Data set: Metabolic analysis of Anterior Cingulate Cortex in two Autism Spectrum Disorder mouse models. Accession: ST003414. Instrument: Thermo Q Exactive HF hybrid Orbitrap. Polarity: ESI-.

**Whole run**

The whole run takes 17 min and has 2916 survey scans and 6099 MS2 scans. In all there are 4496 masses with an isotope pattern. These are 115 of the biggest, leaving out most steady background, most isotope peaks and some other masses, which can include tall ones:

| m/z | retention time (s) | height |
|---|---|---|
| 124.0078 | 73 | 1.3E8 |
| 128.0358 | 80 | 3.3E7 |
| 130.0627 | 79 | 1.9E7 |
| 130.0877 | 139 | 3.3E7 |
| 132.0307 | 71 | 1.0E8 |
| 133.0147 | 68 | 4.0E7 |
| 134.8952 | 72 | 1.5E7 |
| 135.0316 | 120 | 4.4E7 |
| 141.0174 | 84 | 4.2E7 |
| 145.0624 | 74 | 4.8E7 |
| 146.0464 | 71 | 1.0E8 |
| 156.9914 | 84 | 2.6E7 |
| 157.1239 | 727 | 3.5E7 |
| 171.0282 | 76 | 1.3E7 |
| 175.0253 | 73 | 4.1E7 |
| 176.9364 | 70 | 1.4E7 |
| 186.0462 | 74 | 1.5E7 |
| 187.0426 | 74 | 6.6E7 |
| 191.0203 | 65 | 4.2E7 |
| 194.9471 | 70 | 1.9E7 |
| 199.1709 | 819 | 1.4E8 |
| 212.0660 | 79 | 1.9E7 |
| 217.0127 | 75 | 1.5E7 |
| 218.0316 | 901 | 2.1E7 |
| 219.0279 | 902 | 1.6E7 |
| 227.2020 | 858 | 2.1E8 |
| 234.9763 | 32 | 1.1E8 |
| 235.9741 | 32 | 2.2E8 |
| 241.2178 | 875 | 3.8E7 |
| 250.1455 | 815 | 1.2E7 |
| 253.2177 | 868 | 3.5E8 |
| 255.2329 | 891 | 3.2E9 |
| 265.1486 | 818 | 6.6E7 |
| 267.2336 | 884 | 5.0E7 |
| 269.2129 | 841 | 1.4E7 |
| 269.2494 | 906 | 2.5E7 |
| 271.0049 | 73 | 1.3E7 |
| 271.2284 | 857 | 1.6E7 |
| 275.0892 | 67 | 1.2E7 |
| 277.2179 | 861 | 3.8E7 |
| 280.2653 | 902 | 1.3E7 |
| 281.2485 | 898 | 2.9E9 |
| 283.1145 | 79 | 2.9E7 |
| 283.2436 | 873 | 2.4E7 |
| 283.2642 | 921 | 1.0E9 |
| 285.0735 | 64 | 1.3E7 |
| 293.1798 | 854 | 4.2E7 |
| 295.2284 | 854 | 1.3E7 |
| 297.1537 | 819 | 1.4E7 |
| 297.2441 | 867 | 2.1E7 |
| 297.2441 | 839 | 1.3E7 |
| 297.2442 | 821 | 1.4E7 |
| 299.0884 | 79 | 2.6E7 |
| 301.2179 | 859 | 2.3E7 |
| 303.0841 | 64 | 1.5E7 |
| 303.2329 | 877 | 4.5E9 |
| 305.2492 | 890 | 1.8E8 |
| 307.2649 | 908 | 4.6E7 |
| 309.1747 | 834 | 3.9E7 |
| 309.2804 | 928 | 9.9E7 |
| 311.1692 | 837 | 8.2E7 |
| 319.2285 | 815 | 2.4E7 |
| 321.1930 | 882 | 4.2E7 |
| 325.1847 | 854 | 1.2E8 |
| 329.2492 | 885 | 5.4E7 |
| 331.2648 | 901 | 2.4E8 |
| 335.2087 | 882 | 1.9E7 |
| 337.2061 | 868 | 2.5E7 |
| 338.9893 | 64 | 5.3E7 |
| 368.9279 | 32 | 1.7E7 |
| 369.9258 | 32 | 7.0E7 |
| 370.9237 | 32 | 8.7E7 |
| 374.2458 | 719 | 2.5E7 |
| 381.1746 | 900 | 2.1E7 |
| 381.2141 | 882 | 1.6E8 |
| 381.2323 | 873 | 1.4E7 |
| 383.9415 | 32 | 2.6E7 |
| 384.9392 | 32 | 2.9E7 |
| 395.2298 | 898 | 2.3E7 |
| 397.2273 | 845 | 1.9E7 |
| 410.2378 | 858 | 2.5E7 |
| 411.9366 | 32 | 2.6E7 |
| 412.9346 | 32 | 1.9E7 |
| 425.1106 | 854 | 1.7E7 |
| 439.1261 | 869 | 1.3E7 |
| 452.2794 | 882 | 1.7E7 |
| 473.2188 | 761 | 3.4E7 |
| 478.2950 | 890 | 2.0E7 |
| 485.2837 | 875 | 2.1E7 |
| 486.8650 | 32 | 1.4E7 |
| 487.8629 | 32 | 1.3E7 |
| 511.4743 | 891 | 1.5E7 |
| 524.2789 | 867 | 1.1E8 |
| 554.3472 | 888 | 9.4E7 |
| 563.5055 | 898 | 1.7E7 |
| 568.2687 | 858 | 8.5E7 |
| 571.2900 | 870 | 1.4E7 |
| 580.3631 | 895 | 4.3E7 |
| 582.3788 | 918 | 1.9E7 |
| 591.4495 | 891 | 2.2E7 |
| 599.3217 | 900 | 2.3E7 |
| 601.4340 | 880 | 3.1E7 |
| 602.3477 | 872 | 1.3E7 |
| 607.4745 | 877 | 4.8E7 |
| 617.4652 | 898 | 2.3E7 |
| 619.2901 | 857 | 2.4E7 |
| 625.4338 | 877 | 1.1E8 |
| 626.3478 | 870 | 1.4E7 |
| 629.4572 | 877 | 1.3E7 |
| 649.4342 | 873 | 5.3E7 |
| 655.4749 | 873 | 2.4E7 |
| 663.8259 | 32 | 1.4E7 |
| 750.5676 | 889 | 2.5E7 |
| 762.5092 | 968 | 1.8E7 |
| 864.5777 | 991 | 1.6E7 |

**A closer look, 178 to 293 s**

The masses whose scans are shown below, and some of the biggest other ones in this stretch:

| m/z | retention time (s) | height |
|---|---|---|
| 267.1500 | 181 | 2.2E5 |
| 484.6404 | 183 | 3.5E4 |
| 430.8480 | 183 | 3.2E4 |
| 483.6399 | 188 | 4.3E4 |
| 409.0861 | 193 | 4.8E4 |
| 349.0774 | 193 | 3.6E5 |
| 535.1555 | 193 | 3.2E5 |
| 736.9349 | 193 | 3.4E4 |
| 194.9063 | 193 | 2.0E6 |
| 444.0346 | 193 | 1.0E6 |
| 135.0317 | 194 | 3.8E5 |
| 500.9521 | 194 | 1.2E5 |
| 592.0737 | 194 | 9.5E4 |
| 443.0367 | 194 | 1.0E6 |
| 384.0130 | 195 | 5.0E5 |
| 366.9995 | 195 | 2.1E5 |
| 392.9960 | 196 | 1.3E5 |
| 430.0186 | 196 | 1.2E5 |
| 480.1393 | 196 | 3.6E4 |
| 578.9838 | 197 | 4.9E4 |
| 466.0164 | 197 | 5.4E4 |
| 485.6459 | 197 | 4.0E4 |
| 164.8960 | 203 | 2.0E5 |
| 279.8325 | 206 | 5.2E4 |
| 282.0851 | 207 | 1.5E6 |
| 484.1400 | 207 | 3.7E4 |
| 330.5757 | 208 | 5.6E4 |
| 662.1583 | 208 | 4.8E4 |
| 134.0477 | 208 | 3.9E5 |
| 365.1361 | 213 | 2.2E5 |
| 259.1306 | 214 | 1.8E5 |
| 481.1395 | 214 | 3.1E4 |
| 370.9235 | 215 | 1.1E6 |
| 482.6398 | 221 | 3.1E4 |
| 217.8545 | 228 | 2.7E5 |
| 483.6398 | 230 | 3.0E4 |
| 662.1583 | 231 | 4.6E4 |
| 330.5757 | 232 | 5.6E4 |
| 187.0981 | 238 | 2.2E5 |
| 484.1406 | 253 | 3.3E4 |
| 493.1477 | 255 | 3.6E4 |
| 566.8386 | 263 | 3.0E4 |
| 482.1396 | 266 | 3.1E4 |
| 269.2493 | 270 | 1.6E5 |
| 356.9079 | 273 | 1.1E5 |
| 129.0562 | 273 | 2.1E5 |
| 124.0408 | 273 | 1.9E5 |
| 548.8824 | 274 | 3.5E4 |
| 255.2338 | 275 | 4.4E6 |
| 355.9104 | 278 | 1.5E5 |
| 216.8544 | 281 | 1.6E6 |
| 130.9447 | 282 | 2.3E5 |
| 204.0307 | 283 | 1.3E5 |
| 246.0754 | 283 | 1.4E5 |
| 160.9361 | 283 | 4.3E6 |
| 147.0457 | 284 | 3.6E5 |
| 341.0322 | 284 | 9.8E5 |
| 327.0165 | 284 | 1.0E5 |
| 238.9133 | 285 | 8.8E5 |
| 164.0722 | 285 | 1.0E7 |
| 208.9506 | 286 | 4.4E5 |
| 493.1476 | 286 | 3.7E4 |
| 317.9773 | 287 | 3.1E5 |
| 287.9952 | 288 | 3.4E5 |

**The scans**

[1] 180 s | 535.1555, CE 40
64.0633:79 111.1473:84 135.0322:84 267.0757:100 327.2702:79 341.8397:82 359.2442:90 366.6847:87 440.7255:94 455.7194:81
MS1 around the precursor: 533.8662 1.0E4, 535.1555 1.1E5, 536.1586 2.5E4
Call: Ion formula C20H23N8O10-; adduct and structure open. A better scan would help confirm this. Much of the strong signal is not assigned to this ion.

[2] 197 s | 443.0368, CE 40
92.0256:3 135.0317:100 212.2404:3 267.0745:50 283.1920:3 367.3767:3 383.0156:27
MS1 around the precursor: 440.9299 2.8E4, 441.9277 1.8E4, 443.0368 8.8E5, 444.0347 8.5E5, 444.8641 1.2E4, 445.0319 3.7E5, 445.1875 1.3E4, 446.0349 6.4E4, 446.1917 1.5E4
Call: Losses from the precursor: C2H4O2 to 383.0156.

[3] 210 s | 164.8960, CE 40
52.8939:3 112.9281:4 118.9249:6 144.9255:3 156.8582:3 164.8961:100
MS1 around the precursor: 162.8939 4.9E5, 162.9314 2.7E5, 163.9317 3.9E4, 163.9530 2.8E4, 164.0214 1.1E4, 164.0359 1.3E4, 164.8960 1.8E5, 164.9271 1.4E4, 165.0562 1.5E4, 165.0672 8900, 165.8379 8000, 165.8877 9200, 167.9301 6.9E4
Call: Likely inorganic or metal-containing ion. (p = 0.65)

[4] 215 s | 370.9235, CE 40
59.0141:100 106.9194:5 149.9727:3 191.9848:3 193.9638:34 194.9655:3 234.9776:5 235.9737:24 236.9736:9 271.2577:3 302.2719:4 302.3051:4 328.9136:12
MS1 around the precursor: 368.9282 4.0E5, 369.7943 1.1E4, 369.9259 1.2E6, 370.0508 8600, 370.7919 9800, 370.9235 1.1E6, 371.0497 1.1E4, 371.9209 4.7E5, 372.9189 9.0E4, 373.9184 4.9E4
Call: Likely inorganic or metal-containing ion. (p = 0.80)

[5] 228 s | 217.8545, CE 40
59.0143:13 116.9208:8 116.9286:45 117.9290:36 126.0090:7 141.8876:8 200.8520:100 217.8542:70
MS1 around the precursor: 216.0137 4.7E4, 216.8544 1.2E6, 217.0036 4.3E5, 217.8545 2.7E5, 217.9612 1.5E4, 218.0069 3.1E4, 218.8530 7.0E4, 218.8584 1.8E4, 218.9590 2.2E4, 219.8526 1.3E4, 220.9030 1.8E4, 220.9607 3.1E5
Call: Likely inorganic or metal-containing ion. (p = 0.80)

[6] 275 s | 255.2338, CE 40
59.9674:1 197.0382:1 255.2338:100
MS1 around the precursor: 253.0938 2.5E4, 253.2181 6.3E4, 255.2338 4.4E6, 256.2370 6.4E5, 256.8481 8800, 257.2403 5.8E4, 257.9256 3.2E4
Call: Tentative composition C16H31O2-. A better scan would help confirm this.

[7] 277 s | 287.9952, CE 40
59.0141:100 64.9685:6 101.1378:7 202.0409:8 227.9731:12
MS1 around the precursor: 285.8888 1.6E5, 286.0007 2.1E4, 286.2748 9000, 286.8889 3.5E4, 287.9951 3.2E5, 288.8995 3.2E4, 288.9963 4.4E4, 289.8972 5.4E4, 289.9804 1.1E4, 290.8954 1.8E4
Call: Losses from the precursor: C2H4O2 to 227.9731.

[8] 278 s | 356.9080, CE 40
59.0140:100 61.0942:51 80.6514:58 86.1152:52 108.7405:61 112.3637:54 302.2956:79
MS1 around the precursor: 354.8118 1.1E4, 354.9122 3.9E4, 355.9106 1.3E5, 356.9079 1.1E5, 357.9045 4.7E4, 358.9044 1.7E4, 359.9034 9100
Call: Likely inorganic or metal-containing ion. A better scan would help confirm this. (p = 0.78)

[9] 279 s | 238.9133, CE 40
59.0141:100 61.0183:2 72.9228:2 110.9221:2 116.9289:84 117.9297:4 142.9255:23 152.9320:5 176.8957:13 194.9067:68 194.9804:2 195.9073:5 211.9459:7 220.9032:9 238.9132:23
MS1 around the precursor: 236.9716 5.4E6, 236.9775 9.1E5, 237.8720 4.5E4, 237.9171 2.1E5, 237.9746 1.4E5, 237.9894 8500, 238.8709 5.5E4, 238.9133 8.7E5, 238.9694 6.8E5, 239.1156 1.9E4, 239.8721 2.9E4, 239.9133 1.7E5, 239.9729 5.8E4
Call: Likely inorganic or metal-containing ion. (p = 0.80)

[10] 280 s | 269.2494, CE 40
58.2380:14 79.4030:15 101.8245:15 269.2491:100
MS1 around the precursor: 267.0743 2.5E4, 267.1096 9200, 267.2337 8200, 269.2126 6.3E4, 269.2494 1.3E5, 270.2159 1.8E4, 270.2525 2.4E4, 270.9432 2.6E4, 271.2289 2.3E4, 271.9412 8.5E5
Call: Tentative composition C17H33O2-. A better scan would help confirm this.

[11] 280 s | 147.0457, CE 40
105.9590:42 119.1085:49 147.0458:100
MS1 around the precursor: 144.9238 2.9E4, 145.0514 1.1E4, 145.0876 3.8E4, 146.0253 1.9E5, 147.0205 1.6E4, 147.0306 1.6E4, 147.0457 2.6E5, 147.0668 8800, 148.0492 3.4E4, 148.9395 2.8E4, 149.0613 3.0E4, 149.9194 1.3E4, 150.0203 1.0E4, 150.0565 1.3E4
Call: Ion formula C9H7O2-; adduct and structure open. A better scan would help confirm this.

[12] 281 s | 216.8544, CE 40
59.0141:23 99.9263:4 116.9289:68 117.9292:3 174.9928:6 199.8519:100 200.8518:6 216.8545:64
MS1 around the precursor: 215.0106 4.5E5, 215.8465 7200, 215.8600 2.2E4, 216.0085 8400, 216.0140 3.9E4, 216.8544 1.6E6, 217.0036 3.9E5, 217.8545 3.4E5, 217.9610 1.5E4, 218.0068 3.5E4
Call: Likely inorganic or metal-containing ion. (p = 0.80)

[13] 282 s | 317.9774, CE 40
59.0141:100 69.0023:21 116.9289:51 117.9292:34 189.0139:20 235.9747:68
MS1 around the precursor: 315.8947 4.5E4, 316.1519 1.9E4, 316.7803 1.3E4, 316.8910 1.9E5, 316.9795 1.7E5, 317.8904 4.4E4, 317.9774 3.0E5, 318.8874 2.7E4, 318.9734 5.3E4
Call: Likely inorganic or metal-containing ion. (p = 0.80)

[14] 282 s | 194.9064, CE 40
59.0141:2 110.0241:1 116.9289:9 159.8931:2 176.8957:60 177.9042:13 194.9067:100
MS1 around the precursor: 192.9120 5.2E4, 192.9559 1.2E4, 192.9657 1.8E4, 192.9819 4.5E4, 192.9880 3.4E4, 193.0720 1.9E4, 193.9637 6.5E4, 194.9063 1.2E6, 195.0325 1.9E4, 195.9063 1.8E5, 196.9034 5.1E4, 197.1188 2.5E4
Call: Likely inorganic or metal-containing ion. (p = 0.80)

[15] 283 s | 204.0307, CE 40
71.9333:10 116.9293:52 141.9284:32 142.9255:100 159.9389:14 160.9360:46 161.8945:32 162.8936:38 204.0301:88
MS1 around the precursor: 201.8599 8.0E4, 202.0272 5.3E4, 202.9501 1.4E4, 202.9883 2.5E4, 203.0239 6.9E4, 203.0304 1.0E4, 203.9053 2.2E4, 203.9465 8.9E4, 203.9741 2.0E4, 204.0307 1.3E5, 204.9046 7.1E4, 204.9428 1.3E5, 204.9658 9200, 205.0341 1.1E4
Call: Likely inorganic or metal-containing ion. (p = 0.80)

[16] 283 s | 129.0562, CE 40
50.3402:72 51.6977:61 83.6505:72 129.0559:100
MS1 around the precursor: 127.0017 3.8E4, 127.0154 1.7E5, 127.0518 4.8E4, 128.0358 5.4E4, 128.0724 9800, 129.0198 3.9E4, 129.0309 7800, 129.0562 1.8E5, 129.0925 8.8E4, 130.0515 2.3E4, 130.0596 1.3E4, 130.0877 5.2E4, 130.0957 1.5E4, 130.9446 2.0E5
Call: Ion formula C6H9O3-; adduct and structure open. A better scan would help confirm this. Much of the strong signal is not assigned to this ion.

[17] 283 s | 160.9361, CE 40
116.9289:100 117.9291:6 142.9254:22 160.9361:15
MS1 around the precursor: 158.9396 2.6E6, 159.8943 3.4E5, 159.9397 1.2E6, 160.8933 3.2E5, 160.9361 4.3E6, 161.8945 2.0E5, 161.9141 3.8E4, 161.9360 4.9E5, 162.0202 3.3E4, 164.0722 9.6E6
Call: Likely inorganic or metal-containing ion. (p = 0.80)

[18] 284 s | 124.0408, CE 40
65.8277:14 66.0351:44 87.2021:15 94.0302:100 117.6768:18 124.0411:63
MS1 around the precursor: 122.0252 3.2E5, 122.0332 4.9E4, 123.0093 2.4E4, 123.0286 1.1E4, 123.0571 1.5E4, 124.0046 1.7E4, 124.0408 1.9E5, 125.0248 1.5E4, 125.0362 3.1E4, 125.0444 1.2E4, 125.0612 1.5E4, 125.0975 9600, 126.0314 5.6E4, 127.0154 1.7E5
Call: Ion formula C6H6NO2-; adduct and structure open. (p = 1.00).
Peaks:
66.0351 = C4H4N- loss of C2H2O2
94.0302 = C5H4NO- loss of CH2O
124.0411 = C6H6NO2- (precursor)

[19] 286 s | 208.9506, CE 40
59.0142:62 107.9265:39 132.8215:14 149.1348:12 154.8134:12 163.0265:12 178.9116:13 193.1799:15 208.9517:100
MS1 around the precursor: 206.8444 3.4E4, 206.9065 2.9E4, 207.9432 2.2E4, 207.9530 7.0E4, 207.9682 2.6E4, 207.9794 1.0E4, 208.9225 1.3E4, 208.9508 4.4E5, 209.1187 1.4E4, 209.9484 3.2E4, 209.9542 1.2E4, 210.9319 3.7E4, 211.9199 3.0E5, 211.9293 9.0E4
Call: Likely inorganic or metal-containing ion. A better scan would help confirm this. (p = 0.78)

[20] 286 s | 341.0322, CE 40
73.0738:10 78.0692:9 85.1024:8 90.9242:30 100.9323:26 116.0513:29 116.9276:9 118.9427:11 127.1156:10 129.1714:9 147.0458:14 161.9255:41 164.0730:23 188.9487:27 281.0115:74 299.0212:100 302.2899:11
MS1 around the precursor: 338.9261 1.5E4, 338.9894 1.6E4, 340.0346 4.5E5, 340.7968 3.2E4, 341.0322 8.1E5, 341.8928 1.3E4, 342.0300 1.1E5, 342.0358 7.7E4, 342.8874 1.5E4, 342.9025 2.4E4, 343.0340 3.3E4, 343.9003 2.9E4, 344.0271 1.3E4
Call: Losses from the precursor: C2H2O to 299.0212, C2H4O2 to 281.0115.

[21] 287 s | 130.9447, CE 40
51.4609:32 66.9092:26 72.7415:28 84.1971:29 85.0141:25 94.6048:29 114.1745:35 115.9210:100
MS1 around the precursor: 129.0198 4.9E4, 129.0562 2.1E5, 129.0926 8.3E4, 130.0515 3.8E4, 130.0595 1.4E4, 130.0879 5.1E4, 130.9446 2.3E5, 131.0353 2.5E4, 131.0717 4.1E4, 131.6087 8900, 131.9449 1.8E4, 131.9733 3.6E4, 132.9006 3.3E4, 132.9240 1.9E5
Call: Likely inorganic or metal-containing ion. A better scan would help confirm this. (p = 0.78)

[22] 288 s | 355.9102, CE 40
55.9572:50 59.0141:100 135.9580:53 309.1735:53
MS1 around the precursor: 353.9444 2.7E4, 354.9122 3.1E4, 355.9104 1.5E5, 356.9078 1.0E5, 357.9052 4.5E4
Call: Likely inorganic or metal-containing ion. A better scan would help confirm this. (p = 0.78)

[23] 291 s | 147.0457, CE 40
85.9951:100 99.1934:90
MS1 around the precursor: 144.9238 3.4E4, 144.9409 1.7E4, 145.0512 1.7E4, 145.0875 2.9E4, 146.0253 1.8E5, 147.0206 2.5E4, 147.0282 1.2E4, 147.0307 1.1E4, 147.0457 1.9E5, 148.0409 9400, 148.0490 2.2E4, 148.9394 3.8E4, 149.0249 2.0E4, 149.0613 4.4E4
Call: Tentative composition C9H7O2-. A better scan would help confirm this. Much of the strong signal is not assigned to this ion.

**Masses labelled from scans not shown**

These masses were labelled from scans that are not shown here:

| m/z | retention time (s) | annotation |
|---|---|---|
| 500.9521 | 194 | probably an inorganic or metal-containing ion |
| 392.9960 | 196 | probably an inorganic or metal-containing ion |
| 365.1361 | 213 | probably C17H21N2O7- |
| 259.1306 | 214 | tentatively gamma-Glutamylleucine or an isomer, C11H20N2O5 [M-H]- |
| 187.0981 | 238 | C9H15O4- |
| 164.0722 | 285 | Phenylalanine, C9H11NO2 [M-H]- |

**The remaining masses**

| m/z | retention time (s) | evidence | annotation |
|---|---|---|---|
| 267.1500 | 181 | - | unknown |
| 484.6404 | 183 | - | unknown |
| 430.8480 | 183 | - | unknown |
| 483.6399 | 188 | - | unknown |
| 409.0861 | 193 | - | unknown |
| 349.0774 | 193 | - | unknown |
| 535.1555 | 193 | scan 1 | probably C20H23N8O10- (the spectrum may be mixed) |
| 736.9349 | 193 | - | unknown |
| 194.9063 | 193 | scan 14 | probably an inorganic or metal-containing ion |
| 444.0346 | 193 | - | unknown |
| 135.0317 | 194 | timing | probably an in-source fragment of the molecule that gives 535.1555 (C20H23N8O10-) |
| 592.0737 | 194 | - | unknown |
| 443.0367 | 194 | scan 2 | unknown |
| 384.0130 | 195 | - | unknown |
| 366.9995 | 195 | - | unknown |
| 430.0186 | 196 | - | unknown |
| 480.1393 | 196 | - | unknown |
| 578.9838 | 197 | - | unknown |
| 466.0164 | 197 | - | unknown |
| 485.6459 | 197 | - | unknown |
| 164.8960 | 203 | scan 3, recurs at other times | probably an inorganic or metal-containing ion (perhaps background, or a peak's tail) |
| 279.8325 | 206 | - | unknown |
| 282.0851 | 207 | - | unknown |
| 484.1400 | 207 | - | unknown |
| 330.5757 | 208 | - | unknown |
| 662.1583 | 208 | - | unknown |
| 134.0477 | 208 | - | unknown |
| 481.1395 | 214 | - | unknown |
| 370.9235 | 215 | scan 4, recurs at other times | probably an inorganic or metal-containing ion (perhaps background, or a peak's tail) |
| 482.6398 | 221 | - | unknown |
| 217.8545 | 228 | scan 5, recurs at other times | probably an inorganic or metal-containing ion (perhaps background, or a peak's tail) |
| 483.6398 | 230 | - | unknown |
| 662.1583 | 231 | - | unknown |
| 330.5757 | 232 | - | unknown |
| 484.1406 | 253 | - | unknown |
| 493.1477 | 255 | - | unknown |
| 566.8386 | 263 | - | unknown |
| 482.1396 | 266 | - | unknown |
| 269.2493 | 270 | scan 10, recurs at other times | tentatively C17H33O2- (perhaps background, or a peak's tail) |
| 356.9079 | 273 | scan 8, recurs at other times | probably an inorganic or metal-containing ion (perhaps background, or a peak's tail) |
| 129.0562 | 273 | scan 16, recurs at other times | probably C6H9O3- (the spectrum may be mixed) (perhaps background, or a peak's tail) |
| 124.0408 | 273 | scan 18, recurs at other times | C6H6NO2- (perhaps background, or a peak's tail) |
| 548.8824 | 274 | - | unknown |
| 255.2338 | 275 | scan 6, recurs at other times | tentatively C16H31O2- (perhaps background, or a peak's tail) |
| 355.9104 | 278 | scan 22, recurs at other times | probably an inorganic or metal-containing ion (perhaps background, or a peak's tail) |
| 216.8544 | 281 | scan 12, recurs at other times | probably an inorganic or metal-containing ion (perhaps background, or a peak's tail) |
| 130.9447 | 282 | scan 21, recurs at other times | probably an inorganic or metal-containing ion (perhaps background, or a peak's tail) |
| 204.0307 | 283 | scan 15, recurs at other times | probably an inorganic or metal-containing ion (perhaps background, or a peak's tail) |
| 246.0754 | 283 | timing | probably [M-H+CH3COONa]- of the molecule that gives 164.0722 (Phenylalanine) |
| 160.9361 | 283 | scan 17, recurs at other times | probably an inorganic or metal-containing ion (perhaps background, or a peak's tail) |
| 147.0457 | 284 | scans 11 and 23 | probably C9H7O2- |
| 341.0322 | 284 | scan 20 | unknown |
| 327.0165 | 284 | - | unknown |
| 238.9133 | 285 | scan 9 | probably an inorganic or metal-containing ion |
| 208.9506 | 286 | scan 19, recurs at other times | probably an inorganic or metal-containing ion (perhaps background, or a peak's tail) |
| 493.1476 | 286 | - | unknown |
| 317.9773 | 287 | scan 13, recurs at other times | probably an inorganic or metal-containing ion (perhaps background, or a peak's tail) |
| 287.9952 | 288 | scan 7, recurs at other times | unknown (perhaps background, or a peak's tail) |

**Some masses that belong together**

- At 285 s, 2 masses probably come from one molecule, Phenylalanine (C9H11NO2): 164.0722 [M-H]- and 246.0754 [M-H+CH3COONa]-.